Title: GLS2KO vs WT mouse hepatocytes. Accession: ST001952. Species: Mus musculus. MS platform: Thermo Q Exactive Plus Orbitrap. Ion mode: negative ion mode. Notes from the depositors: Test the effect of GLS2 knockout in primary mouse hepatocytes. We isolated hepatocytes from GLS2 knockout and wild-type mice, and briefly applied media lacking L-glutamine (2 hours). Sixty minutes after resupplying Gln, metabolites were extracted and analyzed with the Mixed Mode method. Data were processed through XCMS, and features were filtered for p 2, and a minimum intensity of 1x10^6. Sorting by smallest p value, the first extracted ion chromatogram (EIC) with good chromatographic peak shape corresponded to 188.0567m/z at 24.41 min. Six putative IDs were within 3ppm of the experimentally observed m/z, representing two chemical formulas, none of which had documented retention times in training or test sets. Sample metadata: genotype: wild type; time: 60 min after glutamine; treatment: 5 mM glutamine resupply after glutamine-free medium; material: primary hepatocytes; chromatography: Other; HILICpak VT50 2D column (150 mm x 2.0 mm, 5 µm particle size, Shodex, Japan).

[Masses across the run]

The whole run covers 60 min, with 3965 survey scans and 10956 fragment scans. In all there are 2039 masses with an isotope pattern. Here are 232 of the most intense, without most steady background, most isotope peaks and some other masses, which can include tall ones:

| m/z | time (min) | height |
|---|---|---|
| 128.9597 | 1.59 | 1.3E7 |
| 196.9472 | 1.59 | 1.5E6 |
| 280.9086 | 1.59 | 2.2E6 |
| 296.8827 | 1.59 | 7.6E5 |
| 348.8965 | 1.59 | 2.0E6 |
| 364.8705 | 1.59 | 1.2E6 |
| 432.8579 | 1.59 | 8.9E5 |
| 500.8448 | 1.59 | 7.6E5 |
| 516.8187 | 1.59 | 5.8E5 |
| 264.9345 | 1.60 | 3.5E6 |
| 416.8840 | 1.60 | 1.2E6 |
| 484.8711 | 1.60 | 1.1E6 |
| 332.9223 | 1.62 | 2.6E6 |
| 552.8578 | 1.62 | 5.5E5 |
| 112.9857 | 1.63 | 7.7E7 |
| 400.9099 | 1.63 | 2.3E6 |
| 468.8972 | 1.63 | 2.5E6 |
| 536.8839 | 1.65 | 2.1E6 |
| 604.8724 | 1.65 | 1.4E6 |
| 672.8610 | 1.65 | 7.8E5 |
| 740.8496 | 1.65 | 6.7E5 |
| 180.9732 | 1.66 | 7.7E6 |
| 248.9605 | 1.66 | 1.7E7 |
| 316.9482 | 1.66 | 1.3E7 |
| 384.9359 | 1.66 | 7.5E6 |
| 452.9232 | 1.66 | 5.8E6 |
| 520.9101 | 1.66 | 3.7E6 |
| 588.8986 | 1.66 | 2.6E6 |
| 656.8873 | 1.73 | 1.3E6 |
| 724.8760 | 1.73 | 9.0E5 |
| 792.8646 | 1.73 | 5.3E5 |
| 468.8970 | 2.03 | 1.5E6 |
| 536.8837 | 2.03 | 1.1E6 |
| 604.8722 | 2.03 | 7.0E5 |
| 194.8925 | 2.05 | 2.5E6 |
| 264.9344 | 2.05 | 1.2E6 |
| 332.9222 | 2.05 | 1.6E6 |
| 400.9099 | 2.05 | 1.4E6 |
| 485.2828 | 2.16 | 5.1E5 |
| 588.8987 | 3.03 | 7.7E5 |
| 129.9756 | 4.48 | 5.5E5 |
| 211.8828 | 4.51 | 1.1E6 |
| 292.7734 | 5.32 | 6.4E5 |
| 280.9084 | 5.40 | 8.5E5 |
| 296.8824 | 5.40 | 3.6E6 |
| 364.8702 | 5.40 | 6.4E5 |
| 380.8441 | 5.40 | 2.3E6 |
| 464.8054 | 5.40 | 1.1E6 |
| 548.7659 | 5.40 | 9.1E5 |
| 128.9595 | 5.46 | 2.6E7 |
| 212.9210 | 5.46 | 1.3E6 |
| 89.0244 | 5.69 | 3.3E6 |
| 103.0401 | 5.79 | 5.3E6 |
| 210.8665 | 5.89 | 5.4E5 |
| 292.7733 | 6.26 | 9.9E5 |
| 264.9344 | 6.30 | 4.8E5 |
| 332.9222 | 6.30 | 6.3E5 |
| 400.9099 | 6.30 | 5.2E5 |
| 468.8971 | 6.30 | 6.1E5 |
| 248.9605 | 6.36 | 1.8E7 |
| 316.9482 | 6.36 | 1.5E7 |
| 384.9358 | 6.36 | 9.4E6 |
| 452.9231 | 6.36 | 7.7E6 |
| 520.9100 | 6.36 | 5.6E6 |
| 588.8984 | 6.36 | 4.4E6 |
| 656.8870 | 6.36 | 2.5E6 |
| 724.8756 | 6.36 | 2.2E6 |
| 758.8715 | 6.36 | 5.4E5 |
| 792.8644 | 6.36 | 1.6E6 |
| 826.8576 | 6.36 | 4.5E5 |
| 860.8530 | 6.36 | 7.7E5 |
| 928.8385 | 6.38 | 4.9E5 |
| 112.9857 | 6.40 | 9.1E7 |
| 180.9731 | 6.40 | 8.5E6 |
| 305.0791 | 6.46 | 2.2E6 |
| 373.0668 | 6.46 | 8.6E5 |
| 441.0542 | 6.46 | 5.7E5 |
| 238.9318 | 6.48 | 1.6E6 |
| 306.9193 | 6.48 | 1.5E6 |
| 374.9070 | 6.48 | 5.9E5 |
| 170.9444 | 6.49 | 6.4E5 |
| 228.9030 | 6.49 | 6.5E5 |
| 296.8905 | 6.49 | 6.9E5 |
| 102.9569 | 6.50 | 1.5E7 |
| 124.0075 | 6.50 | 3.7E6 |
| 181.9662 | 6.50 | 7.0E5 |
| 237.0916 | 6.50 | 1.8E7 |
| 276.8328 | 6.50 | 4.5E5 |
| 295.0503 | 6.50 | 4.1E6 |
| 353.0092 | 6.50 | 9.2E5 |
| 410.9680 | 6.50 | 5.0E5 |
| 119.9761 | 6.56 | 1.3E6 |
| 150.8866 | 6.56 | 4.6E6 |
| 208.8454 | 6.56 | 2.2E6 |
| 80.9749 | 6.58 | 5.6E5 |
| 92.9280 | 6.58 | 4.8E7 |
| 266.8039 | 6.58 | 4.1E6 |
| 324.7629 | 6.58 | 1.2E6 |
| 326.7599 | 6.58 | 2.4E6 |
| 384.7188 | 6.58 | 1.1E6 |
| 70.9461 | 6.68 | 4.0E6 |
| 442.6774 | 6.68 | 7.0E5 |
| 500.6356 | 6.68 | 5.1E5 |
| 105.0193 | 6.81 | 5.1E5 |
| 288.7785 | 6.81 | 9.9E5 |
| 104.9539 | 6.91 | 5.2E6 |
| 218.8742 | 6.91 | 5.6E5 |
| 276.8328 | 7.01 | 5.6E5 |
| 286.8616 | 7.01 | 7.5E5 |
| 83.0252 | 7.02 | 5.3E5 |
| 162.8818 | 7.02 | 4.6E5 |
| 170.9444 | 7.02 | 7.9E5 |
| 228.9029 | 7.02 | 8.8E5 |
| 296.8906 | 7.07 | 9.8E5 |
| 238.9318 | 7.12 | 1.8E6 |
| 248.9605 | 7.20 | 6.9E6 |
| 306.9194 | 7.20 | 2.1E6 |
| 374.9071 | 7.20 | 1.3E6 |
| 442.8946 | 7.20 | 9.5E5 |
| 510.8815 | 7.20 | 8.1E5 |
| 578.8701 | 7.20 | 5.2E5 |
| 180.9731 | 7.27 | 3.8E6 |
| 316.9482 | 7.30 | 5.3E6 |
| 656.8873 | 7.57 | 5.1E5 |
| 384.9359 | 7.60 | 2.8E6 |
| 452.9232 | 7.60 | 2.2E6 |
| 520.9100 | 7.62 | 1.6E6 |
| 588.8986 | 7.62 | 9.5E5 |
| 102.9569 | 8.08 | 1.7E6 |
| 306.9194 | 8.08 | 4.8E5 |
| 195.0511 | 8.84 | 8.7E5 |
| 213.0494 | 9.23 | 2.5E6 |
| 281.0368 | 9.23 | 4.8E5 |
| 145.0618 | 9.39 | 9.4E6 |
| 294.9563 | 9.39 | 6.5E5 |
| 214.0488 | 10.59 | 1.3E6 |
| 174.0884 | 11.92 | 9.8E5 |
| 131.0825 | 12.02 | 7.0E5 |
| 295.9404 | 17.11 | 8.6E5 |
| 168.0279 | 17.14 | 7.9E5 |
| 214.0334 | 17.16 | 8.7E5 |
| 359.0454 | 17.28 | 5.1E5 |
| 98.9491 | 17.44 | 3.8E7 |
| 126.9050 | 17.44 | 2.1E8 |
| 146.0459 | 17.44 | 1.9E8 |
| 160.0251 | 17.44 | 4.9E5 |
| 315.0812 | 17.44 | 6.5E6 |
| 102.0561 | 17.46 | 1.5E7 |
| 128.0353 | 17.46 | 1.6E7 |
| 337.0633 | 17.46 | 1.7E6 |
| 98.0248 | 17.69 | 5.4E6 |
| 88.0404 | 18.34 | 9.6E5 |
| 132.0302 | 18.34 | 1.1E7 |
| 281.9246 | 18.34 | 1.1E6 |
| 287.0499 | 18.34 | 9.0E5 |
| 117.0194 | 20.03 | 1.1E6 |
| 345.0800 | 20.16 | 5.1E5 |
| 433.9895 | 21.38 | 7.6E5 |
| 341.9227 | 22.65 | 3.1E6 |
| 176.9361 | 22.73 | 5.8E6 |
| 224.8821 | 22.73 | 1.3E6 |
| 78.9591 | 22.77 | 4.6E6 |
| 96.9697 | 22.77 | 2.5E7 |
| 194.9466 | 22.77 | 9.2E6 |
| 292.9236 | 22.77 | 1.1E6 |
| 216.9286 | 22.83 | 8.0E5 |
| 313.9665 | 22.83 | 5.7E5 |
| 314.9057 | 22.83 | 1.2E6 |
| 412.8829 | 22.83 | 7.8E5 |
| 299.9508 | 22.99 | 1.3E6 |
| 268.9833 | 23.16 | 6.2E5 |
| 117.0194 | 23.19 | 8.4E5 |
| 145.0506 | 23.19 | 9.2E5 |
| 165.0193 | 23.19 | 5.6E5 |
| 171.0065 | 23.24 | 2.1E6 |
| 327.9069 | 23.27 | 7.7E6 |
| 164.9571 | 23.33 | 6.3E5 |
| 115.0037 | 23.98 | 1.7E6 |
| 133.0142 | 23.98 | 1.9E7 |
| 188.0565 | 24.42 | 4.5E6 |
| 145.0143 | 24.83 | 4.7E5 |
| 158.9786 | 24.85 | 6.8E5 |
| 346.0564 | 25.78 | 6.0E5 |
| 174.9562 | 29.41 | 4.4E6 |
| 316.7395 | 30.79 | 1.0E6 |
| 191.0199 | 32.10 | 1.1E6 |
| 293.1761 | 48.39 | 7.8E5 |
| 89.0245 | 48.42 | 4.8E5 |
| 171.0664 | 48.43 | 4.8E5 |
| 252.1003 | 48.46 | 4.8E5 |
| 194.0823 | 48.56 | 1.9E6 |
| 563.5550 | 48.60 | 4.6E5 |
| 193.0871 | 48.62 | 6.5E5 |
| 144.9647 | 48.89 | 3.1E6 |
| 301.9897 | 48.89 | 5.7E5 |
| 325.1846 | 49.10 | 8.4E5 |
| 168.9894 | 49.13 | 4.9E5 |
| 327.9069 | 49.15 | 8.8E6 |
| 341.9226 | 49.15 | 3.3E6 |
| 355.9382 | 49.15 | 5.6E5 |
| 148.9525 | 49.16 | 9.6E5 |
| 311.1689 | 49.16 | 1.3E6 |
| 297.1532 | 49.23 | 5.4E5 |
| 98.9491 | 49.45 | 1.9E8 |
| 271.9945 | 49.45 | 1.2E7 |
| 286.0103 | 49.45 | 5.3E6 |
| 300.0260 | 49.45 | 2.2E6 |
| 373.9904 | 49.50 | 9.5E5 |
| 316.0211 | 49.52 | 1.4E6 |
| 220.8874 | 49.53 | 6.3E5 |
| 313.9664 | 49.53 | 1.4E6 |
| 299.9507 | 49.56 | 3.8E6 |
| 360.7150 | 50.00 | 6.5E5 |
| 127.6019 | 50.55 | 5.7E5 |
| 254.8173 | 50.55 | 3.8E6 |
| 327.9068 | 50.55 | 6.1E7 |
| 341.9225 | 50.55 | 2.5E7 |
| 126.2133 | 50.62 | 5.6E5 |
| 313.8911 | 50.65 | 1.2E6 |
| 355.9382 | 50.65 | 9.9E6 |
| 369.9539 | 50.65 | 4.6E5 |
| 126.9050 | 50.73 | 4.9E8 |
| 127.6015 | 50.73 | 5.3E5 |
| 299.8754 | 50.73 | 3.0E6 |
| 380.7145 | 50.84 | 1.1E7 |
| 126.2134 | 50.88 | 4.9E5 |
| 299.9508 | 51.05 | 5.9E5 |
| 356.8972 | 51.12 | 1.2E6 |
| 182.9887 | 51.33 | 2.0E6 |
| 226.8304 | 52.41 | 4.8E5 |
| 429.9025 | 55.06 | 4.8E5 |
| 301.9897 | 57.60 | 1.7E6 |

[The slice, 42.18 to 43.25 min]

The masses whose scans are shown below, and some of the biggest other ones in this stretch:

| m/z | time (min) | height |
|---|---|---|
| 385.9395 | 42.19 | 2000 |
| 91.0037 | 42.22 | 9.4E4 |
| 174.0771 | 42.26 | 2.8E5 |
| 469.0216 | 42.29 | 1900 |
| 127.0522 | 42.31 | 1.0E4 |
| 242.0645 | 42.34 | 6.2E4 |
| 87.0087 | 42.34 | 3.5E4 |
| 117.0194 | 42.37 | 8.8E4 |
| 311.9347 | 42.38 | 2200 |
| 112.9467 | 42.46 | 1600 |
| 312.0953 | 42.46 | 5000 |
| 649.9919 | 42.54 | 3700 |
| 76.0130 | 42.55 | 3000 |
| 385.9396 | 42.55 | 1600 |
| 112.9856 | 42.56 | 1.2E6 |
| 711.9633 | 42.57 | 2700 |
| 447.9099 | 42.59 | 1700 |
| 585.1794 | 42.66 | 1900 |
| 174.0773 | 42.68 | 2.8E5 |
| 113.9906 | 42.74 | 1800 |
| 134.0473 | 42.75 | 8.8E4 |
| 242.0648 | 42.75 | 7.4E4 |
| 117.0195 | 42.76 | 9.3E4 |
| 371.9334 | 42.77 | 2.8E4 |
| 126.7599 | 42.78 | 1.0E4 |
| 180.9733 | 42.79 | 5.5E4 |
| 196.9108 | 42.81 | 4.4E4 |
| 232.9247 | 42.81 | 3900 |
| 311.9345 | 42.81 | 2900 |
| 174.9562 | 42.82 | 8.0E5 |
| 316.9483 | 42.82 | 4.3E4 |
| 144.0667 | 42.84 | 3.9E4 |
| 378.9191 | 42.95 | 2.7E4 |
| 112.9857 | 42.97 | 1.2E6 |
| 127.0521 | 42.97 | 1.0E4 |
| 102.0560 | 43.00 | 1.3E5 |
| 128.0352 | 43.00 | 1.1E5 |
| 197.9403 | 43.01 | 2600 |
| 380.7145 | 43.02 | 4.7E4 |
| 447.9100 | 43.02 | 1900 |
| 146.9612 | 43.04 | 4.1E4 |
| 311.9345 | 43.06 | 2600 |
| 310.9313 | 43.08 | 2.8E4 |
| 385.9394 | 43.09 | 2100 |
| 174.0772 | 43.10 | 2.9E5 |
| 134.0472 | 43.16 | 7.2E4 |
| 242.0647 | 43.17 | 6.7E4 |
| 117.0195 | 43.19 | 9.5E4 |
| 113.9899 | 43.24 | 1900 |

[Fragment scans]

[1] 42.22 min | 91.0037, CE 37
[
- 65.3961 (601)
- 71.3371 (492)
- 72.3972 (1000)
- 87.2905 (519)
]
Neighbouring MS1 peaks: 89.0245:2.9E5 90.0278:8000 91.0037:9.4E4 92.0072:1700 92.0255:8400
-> Best ion formula, uncertain: C2H3O4-. This ion alone may not settle the call. Much of the strong signal is not assigned to this ion.

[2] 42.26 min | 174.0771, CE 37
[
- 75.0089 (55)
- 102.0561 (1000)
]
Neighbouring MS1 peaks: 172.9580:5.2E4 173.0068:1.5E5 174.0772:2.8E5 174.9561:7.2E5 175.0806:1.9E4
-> C7H12NO4-; most likely C7H13NO4 as [M-H]-. No structure assigned. (p = 0.98).
Assigned peaks: 75.0089 = C2H3O3- (loss of C5H9NO); 102.0561 = C4H8NO2- (loss of C3H4O2)

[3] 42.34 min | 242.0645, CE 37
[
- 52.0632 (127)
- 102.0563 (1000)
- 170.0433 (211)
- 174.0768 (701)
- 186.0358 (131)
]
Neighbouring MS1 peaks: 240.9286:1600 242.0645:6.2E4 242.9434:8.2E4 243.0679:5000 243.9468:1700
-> C8H13NNaO6-; most likely C7H13NO4 as [M-H+HCOONa]-. No structure assigned. (p = 0.91). Likely class: Carboxylic acids and derivatives. This ion alone may not settle the call.
Assigned peaks: 102.0563 = C4H8NO2-; 170.0433 = C5H9NNaO4- (loss of C3H4O2); 174.0768 = C7H12NO4- (loss of CHNaO2)

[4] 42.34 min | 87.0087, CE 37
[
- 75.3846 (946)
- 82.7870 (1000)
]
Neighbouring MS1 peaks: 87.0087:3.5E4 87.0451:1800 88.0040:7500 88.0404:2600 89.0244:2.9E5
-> Ion formula C3H3O3-; adduct and structure open. A better scan would help confirm this. Much of the strong signal is not assigned to this ion.

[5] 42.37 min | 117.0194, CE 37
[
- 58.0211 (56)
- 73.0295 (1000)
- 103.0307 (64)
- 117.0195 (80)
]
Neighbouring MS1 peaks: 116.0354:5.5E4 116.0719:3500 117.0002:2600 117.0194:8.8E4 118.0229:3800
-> C4H5O4-; most likely C4H6O4 as [M-H]-. No structure assigned. (p = 0.95).
Assigned peaks: 73.0295 = C3H5O2- (loss of CO2); 117.0195 = C4H5O4- precursor
Candidates for C4H6O4 [M-H]-, with the chance of each: 0.41 Succinic acid, O=C(O)CCC(=O)O; 0.05 Methylmalonic acid, CC(C(=O)O)C(=O)O; 0.05 CC(O)C(=O)C(=O)O; 0.49 not listed

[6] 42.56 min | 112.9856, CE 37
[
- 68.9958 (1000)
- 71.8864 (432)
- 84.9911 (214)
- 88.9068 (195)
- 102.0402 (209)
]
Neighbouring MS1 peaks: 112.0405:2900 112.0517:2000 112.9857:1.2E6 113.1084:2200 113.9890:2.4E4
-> C2F3O2-; most likely C2HF3O2 as [M-H]-. No structure assigned. (p = 0.98).
Assigned peaks: 68.9958 = CF3- (loss of CO2); 84.9911 = CF3O- (loss of CO)
Candidates for C2HF3O2 [M-H]-, with the chance of each: 0.41 Trifluoroacetic acid, O=C(O)C(F)(F)F; 0.18 2,2-difluoro-2-hydroxyacetyl fluoride, O=C(F)C(O)(F)F; 0.41 not listed

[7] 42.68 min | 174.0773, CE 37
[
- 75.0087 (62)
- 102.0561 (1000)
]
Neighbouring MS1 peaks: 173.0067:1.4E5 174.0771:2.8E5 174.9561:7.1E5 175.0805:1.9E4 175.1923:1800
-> C7H12NO4-; most likely C7H13NO4 as [M-H]-. No structure assigned. (p = 0.98).
Assigned peaks: 75.0087 = C2H3O3- (loss of C5H9NO); 102.0561 = C4H8NO2- (loss of C3H4O2)

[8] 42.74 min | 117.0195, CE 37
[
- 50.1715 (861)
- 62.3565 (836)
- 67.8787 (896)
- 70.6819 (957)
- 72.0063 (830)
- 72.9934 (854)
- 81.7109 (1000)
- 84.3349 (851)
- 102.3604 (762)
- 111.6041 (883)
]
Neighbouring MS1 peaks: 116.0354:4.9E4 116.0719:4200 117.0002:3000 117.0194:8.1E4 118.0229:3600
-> Ion formula C4H5O4-; adduct and structure open. A better scan would help confirm this. Much of the strong signal is not assigned to this ion.

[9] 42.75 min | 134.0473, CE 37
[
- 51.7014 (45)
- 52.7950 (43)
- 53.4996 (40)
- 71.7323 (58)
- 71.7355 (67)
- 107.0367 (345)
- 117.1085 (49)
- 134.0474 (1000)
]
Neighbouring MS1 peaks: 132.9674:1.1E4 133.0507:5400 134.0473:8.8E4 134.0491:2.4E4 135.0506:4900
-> Likely Adenine, Nc1nc[nH]c2ncnc1-2 (C5H5N5, [M-H]-). A better scan would help confirm this. (p = 0.82).
Assigned peaks: 107.0367 = C4H3N4- (loss of HCN); 134.0474 = C5H4N5- precursor
Candidates for C5H5N5 [M-H]-, with the chance of each: 0.82 Adenine, Nc1nc[nH]c2ncnc1-2; 0.03 1H-Pyrazolo[3,4-d]pyrimidin-4-amine, Nc1ncnc2[nH]ncc12; 0.15 not listed

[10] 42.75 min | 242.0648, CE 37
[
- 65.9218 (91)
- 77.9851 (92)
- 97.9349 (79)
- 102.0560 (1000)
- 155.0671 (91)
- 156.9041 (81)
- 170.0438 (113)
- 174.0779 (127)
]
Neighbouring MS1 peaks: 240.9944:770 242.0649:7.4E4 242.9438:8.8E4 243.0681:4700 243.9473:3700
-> C8H13NNaO6-; most likely C7H13NO4 as [M-H+HCOONa]-. No structure assigned. This ion alone may not settle the call. (p = 0.92).
Assigned peaks: 102.0560 = C4H8NO2-; 170.0438 = C5H9NNaO4- (loss of C3H4O2); 174.0779 = C7H12NO4- (loss of CHNaO2)

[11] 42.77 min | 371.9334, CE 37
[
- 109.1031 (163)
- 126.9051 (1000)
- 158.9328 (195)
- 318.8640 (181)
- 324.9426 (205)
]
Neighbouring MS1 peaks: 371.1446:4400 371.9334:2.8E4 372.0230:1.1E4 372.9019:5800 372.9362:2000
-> Reads as inorganic or metal-containing ion. (p = 0.65)

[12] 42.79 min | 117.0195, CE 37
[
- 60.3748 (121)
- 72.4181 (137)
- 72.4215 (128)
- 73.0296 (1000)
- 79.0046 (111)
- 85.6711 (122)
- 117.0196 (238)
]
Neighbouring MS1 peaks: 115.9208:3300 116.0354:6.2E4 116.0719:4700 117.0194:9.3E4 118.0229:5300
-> Ion formula C4H5O4-; adduct and structure open. A better scan would help confirm this. (p = 0.97).
Assigned peaks: 73.0296 = C3H5O2- (loss of CO2); 117.0196 = C4H5O4- precursor
Candidates for C4H6O4 [M-H]-, with the chance of each: 0.24 (1-hydroxy-2-oxoethyl) acetate, CC(=O)OC(O)C=O; 0.05 1-hydroxyethyl 2-oxoacetate, CC(O)OC(=O)C=O; 0.04 threosone, O=CC(=O)C(O)CO; 0.03 2-acetyloxyacetic acid, CC(=O)OCC(=O)O; 0.64 not listed

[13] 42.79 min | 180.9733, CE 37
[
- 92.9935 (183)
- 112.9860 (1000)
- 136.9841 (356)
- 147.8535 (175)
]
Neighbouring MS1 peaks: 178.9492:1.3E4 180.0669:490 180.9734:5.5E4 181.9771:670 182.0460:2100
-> Reads as inorganic or metal-containing ion. A better scan would help confirm this. (p = 0.78)

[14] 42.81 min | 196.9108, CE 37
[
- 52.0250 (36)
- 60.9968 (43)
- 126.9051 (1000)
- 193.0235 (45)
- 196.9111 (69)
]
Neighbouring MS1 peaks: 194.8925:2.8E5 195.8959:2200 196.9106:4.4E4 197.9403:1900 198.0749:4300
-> Reads as inorganic or metal-containing ion. (p = 0.65)

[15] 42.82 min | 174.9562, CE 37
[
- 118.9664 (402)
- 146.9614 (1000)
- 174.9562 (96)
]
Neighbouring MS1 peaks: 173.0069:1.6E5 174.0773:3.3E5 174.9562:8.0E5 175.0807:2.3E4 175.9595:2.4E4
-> Probably not a sample metabolite as such: calcium adduct ion, CaC3H3O6-. (p = 0.89)

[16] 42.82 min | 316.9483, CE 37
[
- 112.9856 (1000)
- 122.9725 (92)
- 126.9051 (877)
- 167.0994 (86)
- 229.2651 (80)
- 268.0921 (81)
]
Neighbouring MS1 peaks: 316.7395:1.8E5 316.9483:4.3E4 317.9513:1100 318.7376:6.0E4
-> Reads as inorganic or metal-containing ion. (p = 0.65) The spectrum may be mixed.

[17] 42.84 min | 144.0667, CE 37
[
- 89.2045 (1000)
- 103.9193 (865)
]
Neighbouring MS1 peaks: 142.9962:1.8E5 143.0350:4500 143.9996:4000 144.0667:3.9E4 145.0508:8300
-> Ion formula C6H10NO3-; adduct and structure open. A better scan would help confirm this. Much of the strong signal is not assigned to this ion.

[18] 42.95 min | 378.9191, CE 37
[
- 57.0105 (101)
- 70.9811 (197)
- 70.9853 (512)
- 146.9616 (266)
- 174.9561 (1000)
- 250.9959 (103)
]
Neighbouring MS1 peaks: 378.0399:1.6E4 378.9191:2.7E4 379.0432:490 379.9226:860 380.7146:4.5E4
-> Reads as inorganic or metal-containing ion. (p = 0.65)

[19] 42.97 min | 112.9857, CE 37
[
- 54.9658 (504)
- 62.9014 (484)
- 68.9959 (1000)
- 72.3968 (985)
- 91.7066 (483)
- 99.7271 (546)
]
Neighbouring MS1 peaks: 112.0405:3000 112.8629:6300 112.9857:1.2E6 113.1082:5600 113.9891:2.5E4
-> Tentatively Trifluoroacetic acid, O=C(O)C(F)(F)F (C2HF3O2, [M-H]-). Much of the strong signal is not assigned to this ion.

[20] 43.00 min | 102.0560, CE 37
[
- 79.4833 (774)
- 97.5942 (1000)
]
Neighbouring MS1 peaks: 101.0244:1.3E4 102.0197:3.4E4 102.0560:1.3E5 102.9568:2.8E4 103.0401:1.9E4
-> Best ion formula, uncertain: C4H8NO2-. Possibly formed in the source. Much of the strong signal is not assigned to this ion.

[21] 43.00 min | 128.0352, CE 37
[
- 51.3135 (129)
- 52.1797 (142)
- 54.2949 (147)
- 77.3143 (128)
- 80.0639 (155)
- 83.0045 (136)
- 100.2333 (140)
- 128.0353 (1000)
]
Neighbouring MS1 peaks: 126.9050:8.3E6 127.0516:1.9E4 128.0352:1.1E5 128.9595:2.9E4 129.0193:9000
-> Best ion formula, uncertain: C5H6NO3-. A better scan would help confirm this.

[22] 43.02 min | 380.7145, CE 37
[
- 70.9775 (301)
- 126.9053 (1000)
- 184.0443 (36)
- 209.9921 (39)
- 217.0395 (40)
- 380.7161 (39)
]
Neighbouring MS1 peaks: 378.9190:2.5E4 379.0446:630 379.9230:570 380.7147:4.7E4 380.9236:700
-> Reads as inorganic or metal-containing ion. (p = 0.65)

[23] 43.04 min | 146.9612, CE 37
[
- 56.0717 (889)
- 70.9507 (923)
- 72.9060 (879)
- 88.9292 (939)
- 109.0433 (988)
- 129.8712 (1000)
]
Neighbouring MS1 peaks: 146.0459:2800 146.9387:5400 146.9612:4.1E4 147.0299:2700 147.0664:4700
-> Reads as inorganic or metal-containing ion. (p = 0.65)

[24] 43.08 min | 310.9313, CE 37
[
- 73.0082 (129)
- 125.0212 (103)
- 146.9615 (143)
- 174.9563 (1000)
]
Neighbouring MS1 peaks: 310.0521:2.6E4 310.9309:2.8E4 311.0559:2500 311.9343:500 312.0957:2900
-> Reads as inorganic or metal-containing ion. (p = 0.80)

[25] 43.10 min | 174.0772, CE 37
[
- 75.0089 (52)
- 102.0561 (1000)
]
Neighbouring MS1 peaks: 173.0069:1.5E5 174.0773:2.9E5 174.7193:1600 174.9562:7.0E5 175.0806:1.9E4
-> Ion formula C7H12NO4-; adduct and structure open. (p = 1.00). Likely class: Carboxylic acids and derivatives.
Assigned peaks: 75.0089 = C2H3O3- (loss of C5H9NO); 102.0561 = C4H8NO2- (loss of C3H4O2)

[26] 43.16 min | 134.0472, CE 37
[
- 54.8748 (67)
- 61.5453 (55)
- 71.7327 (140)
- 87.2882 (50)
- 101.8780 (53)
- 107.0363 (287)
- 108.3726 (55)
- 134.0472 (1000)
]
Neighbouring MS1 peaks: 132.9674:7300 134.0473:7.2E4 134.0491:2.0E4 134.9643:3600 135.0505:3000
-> Ion formula C5H4N5-; adduct and structure open. A better scan would help confirm this.

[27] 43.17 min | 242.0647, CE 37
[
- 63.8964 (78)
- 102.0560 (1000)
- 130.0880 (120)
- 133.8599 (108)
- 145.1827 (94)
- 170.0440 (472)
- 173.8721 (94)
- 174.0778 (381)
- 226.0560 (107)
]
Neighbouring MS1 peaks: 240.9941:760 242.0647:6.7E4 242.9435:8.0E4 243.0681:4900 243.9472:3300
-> C8H13NNaO6-; most likely C7H13NO4 as [M-H+HCOONa]-. No structure assigned. This ion alone may not settle the call. (p = 0.92).
Assigned peaks: 102.0560 = C4H8NO2-; 130.0880 = C6H12NO2-; 170.0440 = C5H9NNaO4- (loss of C3H4O2); 174.0778 = C7H12NO4- (loss of CHNaO2)

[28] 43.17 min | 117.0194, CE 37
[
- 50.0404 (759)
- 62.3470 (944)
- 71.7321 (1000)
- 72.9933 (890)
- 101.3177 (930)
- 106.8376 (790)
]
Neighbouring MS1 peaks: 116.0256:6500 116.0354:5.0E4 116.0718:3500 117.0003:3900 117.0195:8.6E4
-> Ion formula C4H5O4-; adduct and structure open. A better scan would help confirm this. Much of the strong signal is not assigned to this ion.

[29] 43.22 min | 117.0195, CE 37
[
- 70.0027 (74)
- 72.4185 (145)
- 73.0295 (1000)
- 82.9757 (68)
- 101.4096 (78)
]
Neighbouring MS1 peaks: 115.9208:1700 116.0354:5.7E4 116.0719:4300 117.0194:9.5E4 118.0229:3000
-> C4H5O4-; most likely C4H6O4 as [M-H]-. No structure assigned. (p = 0.95).
Assigned peaks: 73.0295 = C3H5O2- (loss of CO2)
Candidates for C4H6O4 [M-H]-, with the chance of each: 0.41 Succinic acid, O=C(O)CCC(=O)O; 0.07 2-(2-hydroxyoxiran-2-yl)acetic acid, O=C(O)CC1(O)CO1; 0.06 Methylmalonic acid, CC(C(=O)O)C(=O)O; 0.46 not listed

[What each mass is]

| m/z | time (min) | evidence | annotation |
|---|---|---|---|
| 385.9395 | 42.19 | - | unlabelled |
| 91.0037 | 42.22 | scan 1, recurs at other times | tentatively C2H3O4- (the spectrum may be mixed) (perhaps background, or a peak's tail) |
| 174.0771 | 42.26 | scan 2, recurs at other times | probably C7H13NO4 [M-H]- (perhaps background, or a peak's tail) |
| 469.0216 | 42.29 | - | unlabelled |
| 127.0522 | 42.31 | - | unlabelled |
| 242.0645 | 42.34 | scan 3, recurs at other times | probably C7H13NO4 [M-H+HCOONa]- (perhaps background, or a peak's tail) |
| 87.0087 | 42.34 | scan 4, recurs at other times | probably C3H3O3- (the spectrum may be mixed) (perhaps background, or a peak's tail) |
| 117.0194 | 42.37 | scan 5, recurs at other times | probably C4H6O4 [M-H]- (perhaps background, or a peak's tail) |
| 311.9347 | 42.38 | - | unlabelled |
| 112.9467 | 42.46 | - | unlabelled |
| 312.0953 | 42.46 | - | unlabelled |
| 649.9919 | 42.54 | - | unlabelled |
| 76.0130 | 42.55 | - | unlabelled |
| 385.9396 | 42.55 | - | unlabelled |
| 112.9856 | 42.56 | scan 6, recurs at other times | probably C2HF3O2 [M-H]- (perhaps background, or a peak's tail) |
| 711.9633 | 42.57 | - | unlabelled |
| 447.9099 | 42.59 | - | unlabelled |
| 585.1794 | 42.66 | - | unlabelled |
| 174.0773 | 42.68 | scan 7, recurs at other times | probably C7H13NO4 [M-H]- (perhaps background, or a peak's tail) |
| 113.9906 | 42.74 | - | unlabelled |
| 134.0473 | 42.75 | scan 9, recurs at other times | likely Adenine, C5H5N5 [M-H]- (perhaps background, or a peak's tail) |
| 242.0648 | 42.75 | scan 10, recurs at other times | probably C7H13NO4 [M-H+HCOONa]- (perhaps background, or a peak's tail) |
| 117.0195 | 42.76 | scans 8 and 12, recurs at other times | probably C4H5O4- (the spectrum may be mixed) (perhaps background, or a peak's tail) |
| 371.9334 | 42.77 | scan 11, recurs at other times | probably an inorganic or metal-containing ion (perhaps background, or a peak's tail) |
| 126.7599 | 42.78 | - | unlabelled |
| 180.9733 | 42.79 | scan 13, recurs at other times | probably an inorganic or metal-containing ion (perhaps background, or a peak's tail) |
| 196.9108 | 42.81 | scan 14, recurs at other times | probably an inorganic or metal-containing ion (perhaps background, or a peak's tail) |
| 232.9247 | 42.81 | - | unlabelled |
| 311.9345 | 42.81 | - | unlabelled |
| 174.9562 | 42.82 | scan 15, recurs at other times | probably a calcium adduct ion (perhaps background, or a peak's tail) |
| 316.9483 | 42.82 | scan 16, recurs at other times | probably an inorganic or metal-containing ion (perhaps background, or a peak's tail) |
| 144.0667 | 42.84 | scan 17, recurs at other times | probably C6H10NO3- (the spectrum may be mixed) (perhaps background, or a peak's tail) |
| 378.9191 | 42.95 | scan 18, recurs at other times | probably an inorganic or metal-containing ion (perhaps background, or a peak's tail) |
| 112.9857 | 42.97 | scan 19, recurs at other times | tentatively Trifluoroacetic acid, C2HF3O2 [M-H]- (the spectrum may be mixed), usually a lab contaminant (perhaps background, or a peak's tail) |
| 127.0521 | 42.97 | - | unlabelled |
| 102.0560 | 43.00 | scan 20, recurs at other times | tentatively C4H8NO2- (the spectrum may be mixed) (perhaps background, or a peak's tail) |
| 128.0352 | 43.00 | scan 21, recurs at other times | tentatively C5H6NO3- (perhaps background, or a peak's tail) |
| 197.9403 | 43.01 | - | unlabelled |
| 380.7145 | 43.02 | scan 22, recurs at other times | probably an inorganic or metal-containing ion (perhaps background, or a peak's tail) |
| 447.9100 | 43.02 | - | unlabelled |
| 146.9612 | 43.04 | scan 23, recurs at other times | probably an inorganic or metal-containing ion (perhaps background, or a peak's tail) |
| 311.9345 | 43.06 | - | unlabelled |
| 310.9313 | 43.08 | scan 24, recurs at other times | probably an inorganic or metal-containing ion (perhaps background, or a peak's tail) |
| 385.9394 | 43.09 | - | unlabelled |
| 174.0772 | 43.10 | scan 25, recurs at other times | C7H12NO4- (perhaps background, or a peak's tail) |
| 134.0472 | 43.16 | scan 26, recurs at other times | probably C5H4N5- (perhaps background, or a peak's tail) |
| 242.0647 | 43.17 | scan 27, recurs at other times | probably C7H13NO4 [M-H+HCOONa]- (perhaps background, or a peak's tail) |
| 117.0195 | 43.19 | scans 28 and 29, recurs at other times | probably C4H6O4 [M-H]- (perhaps background, or a peak's tail) |
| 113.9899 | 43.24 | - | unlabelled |